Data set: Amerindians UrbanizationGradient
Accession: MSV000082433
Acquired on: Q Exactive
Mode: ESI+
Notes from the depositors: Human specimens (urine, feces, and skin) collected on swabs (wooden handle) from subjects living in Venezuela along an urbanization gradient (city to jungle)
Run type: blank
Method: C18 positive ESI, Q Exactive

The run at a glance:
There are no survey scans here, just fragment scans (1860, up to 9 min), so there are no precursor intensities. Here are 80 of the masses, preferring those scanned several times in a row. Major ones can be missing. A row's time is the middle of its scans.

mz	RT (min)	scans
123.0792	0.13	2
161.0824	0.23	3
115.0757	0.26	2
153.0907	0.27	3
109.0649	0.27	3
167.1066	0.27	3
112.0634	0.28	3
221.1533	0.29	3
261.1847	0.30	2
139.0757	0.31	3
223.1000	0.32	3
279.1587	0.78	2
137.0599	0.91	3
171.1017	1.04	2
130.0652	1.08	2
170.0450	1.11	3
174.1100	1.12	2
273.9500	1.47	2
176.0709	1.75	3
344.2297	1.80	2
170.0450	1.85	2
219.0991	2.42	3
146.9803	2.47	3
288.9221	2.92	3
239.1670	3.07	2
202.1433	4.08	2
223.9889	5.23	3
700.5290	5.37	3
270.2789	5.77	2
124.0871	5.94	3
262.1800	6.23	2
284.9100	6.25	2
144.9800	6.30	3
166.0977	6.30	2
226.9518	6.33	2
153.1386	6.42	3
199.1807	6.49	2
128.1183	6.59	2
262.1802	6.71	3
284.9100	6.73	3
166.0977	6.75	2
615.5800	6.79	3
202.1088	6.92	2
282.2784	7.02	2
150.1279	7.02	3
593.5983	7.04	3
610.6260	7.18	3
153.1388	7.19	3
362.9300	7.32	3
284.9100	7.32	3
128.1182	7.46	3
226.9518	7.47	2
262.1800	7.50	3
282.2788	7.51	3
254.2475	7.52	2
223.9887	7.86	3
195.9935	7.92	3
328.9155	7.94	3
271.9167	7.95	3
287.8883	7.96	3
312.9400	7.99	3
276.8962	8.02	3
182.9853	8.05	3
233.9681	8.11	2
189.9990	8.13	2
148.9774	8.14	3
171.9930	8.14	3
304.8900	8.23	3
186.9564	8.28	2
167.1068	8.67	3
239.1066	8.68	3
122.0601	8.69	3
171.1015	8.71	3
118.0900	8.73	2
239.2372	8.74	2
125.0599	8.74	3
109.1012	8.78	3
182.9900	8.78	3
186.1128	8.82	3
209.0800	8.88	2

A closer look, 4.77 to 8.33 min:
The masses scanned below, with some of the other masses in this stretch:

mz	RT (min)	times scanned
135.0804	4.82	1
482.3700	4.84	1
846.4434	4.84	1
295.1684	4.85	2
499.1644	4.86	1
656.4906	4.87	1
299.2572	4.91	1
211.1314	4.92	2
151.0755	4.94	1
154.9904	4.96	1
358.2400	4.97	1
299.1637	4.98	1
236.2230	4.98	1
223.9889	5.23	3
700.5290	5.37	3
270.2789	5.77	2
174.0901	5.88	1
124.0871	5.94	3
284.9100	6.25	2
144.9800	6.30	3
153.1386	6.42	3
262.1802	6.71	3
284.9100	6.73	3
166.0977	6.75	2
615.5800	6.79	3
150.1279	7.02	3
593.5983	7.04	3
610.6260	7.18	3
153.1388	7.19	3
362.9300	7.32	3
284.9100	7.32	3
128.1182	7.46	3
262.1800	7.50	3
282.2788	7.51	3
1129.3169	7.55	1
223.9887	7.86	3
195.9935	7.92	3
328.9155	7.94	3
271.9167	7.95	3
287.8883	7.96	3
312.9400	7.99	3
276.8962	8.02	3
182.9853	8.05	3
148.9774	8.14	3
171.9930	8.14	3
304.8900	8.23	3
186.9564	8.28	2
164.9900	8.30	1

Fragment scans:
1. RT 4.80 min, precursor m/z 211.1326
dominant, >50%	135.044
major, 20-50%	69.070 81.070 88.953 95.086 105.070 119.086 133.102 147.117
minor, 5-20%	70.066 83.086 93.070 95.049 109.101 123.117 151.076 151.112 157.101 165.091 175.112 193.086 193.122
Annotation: Mass differences fit H2O to 193.122, 2 H2O to 175.112, C2H4O2 to 151.112, CH2O2 + H2O to 147.117. Fragments with one fitting formula: 151.112 C10H15O+, 147.117 C11H15+, 133.102 C10H13+, 123.117 C9H15+, 119.086 C9H11+, 109.101 C8H13+, 105.070 C8H9+, 95.086 C7H11+, 95.049 C6H7O+, 93.070 C7H9+, 83.086 C6H11+, 81.070 C6H9+, 69.070 C5H9+. No confident formula. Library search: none.

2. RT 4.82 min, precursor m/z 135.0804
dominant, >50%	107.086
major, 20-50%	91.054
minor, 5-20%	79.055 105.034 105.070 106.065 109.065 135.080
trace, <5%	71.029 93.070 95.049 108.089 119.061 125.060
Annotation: C9H11O+; most likely C9H10O as [M+H]+. No structure assigned. Confidence 0.86.
Possible structures for C9H10O [M+H]+ (probability): 3,4-Dimethylbenzaldehyde, Cc1ccc(C=O)cc1C, p=0.15; 2,4-Dimethylbenzaldehyde, Cc1ccc(C=O)c(C)c1, p=0.07; 3,5-Dimethylbenzaldehyde, Cc1cc(C)cc(C=O)c1, p=0.04; something else, p=0.74
Fragment ions: 79.055 C6H7+ (loss of C3H4O); 91.054 C7H7+ (loss of C2H4O); 105.034 C7H5O+ (loss of C2H6); 105.070 C8H9+ (loss of CH2O); 107.086 C8H11+ (loss of CO); 109.065 C7H9O+ (loss of C2H2); 135.080 C9H11O+ (precursor)

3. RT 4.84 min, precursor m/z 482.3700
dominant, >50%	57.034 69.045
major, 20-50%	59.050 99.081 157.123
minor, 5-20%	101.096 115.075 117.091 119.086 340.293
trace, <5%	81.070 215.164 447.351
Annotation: Ion formula probably C24H52NO8+. Confidence 0.69.
Possible structures for C24H48O8 [M+NH4]+ (probability): C=CCOCC(C)OCC(C)OCC(C)OCC(C)OCC(C)OCC(C)OCC(C)O (in silico), p=0.15; something else, p=0.85
Fragment ions: 57.034 C3H5O+; 59.050 C3H7O+; 99.081 C6H11O+; 101.096 C6H13O+; 115.075 C6H11O2+; 117.091 C6H13O2+; 119.086 C9H11+; 157.123 C9H17O2+

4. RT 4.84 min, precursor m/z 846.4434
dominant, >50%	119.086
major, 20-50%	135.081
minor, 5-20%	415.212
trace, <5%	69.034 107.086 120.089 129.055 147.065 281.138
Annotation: Fragments with one fitting formula: 135.081 C9H11O+, 119.086 C9H11+. No confident formula. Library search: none.

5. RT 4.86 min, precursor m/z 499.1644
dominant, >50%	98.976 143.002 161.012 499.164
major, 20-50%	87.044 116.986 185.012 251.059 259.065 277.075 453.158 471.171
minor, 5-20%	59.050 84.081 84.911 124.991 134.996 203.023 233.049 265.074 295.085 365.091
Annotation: Mass differences fit CO to 471.171, CH2O2 to 453.158. Fragments with one fitting formula: 87.044 C4H7O2+, 84.081 C5H10N+, 59.050 C3H7O+. Tentative formulas, best first: C24H27N4O6S+, score 0.11. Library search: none.

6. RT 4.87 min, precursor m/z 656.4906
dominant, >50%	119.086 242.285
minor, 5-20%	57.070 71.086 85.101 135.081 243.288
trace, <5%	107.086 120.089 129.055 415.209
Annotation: Fragments with one fitting formula: 135.081 C9H11O+, 119.086 C9H11+, 85.101 C6H13+, 71.086 C5H11+, 57.070 C4H9+. Tentative formulas, best first: C40H66NO6+, score 0.33; C37H70NO6S+, score 0.09. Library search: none.

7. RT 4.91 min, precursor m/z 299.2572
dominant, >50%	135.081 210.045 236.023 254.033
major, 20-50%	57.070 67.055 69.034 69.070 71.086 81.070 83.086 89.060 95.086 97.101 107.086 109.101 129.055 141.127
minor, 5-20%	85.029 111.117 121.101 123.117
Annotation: Ion formula probably C18H35O3+. Confidence 0.69.
Fragment ions: 57.070 C4H9+; 67.055 C5H7+; 69.034 C4H5O+; 69.070 C5H9+; 71.086 C5H11+; 81.070 C6H9+; 83.086 C6H11+; 85.029 C4H5O2+; 95.086 C7H11+; 97.101 C7H13+; 107.086 C8H11+; 109.101 C8H13+ (loss of C10H22O3); 111.117 C8H15+ (loss of C10H20O3); 121.101 C9H13+; 123.117 C9H15+ (loss of C9H20O3); 129.055 C6H9O3+ (loss of C12H26); 135.081 C9H11O+; 141.127 C9H17O+ (loss of C9H18O2)

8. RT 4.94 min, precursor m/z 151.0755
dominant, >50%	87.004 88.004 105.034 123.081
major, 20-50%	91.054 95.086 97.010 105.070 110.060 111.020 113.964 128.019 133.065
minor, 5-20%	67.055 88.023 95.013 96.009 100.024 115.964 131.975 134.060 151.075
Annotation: The ion is C9H11O2+. Possibly formed in the source. Much of the strong signal is not assigned to this ion.

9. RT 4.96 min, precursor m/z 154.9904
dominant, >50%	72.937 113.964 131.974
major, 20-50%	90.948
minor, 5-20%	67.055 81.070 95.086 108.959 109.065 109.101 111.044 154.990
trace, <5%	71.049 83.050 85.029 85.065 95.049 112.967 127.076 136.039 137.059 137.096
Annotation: Likely inorganic or metal-containing ion. Confidence 0.80.

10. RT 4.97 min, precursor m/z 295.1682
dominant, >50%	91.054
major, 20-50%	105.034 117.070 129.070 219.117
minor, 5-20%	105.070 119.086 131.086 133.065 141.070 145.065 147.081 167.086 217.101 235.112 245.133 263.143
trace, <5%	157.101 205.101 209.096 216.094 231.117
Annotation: Ion formula probably C20H23O2+. Confidence 0.74.
Possible structures for C20H22O2 [M+H]+ (probability): uab-30, CC(=CC=CC(C)=CC(=O)O)C=C1CCCc2ccccc21, p=0.10; something else, p=0.90
Fragment ions: 91.054 C7H7+; 105.034 C7H5O+ (loss of C13H18O); 105.070 C8H9+ (loss of C12H14O2); 117.070 C9H9+ (loss of C11H14O2); 119.086 C9H11+ (loss of C11H12O2); 129.070 C10H9+ (loss of C10H14O2); 131.086 C10H11+ (loss of C10H12O2); 133.065 C9H9O+ (loss of C11H14O); 141.070 C11H9+ (loss of C9H14O2); 145.065 C10H9O+ (loss of C10H14O); 147.081 C10H11O+ (loss of C10H12O); 167.086 C13H11+ (loss of C7H12O2); 205.101 C16H13+ (loss of C4H10O2); 209.096 C15H13O+ (loss of C5H10O); 217.101 C17H13+; 219.117 C17H15+ (loss of C3H8O2); 235.112 C17H15O+ (loss of C3H8O); 245.133 C19H17+; 263.143 C19H19O+ (loss of CH4O)

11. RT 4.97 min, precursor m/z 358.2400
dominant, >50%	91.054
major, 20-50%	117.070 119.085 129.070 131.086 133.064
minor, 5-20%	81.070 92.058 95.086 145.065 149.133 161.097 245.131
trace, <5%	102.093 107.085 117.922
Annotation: C22H32NO3+; most likely C22H28O3 as [M+NH4]+. No structure assigned. Confidence 0.86.
Fragment ions: 81.070 C6H9+; 91.054 C7H7+; 95.086 C7H11+; 107.085 C8H11+; 117.070 C9H9+; 119.085 C9H11+; 129.070 C10H9+; 131.086 C10H11+; 133.064 C9H9O+; 145.065 C10H9O+; 149.133 C11H17+; 161.097 C11H13O+ (loss of C11H19NO2)

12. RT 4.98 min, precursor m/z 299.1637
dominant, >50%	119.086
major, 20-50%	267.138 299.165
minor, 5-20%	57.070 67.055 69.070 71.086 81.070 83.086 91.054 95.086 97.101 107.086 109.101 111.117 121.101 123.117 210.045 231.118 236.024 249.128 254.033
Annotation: Mass differences fit CH4O to 267.138. Tentative formulas, best first: C19H23O3+, score 0.62. Under C19H23O3+: assigned product ions: 267.138 C18H19O2+, 249.128 C18H17O+, 231.118 C18H15+, 123.117 C9H15+, 121.101 C9H13+, 119.086 C9H11+, 111.117 C8H15+, 109.101 C8H13+, 107.086 C8H11+, 97.101 C7H13+, 95.086 C7H11+, 91.054 C7H7+, 83.086 C6H11+, 81.070 C6H9+, 71.086 C5H11+, 69.070 C5H9+, 67.055 C5H7+, 57.070 C4H9+. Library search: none.

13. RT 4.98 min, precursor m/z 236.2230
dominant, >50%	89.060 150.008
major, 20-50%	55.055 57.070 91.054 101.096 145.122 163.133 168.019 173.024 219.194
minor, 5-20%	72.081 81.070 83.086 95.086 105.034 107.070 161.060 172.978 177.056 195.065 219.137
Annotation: The ion is C12H30NO3+.

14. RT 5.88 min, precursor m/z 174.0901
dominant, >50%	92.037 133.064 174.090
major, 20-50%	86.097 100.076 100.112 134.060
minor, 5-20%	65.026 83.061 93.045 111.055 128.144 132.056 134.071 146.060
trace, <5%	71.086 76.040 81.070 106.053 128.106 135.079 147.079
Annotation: Fragments with one fitting formula: 134.071 C7H8N3+, 132.056 C7H6N3+, 100.112 C6H14N+, 86.097 C5H12N+, 81.070 C6H9+, 71.086 C5H11+. Commonly read as 86.097 (leucine or isoleucine immonium), though other structures fit. No confident formula. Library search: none.

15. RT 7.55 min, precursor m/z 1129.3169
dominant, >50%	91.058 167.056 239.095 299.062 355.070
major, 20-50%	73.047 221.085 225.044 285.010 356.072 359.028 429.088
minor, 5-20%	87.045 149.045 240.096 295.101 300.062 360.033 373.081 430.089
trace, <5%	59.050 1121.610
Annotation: Likely siloxane background ion. Confidence 0.95.

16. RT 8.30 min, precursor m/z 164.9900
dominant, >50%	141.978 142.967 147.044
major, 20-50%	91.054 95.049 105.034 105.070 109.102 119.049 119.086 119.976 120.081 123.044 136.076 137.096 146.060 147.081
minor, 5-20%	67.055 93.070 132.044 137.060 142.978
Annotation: No confident formula. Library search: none.

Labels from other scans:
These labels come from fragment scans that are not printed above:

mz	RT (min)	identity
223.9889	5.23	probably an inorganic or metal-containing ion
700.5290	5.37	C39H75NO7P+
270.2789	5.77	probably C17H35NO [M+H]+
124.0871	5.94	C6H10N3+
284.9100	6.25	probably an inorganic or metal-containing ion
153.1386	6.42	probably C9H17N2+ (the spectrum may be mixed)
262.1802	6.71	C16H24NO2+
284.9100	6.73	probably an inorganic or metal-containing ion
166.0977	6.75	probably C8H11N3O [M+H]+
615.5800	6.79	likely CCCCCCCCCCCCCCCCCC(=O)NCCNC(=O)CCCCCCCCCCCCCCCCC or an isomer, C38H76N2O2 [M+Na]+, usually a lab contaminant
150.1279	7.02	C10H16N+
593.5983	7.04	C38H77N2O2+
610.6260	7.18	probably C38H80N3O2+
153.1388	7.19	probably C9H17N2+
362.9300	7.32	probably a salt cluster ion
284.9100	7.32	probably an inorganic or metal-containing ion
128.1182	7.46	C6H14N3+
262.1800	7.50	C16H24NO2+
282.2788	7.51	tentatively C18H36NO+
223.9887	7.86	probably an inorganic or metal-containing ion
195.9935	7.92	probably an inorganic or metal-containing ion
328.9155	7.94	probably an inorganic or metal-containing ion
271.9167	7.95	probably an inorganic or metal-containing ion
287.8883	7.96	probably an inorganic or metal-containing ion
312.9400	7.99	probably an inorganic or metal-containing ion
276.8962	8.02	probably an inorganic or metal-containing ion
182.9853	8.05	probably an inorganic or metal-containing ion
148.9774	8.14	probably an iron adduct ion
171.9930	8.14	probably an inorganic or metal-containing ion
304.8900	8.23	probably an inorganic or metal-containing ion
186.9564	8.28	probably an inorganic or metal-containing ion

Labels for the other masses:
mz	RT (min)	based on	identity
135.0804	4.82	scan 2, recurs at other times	probably C9H10O [M+H]+ (perhaps background, or a peak's tail)
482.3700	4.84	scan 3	tentatively C24H52NO8+
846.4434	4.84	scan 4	no label
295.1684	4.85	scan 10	tentatively C20H23O2+
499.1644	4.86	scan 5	no label
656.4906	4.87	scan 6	no label
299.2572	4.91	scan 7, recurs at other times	tentatively C18H35O3+ (perhaps background, or a peak's tail)
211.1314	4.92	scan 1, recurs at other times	no label (perhaps background, or a peak's tail)
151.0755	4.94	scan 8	probably C9H11O2+ (the spectrum may be mixed)
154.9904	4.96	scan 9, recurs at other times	probably an inorganic or metal-containing ion (perhaps background, or a peak's tail)
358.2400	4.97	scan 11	probably C22H28O3 [M+NH4]+
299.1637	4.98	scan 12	no label
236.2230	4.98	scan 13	probably C12H30NO3+
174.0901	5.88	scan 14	no label
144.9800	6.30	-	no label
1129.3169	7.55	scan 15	probably a siloxane background ion
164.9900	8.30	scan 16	no label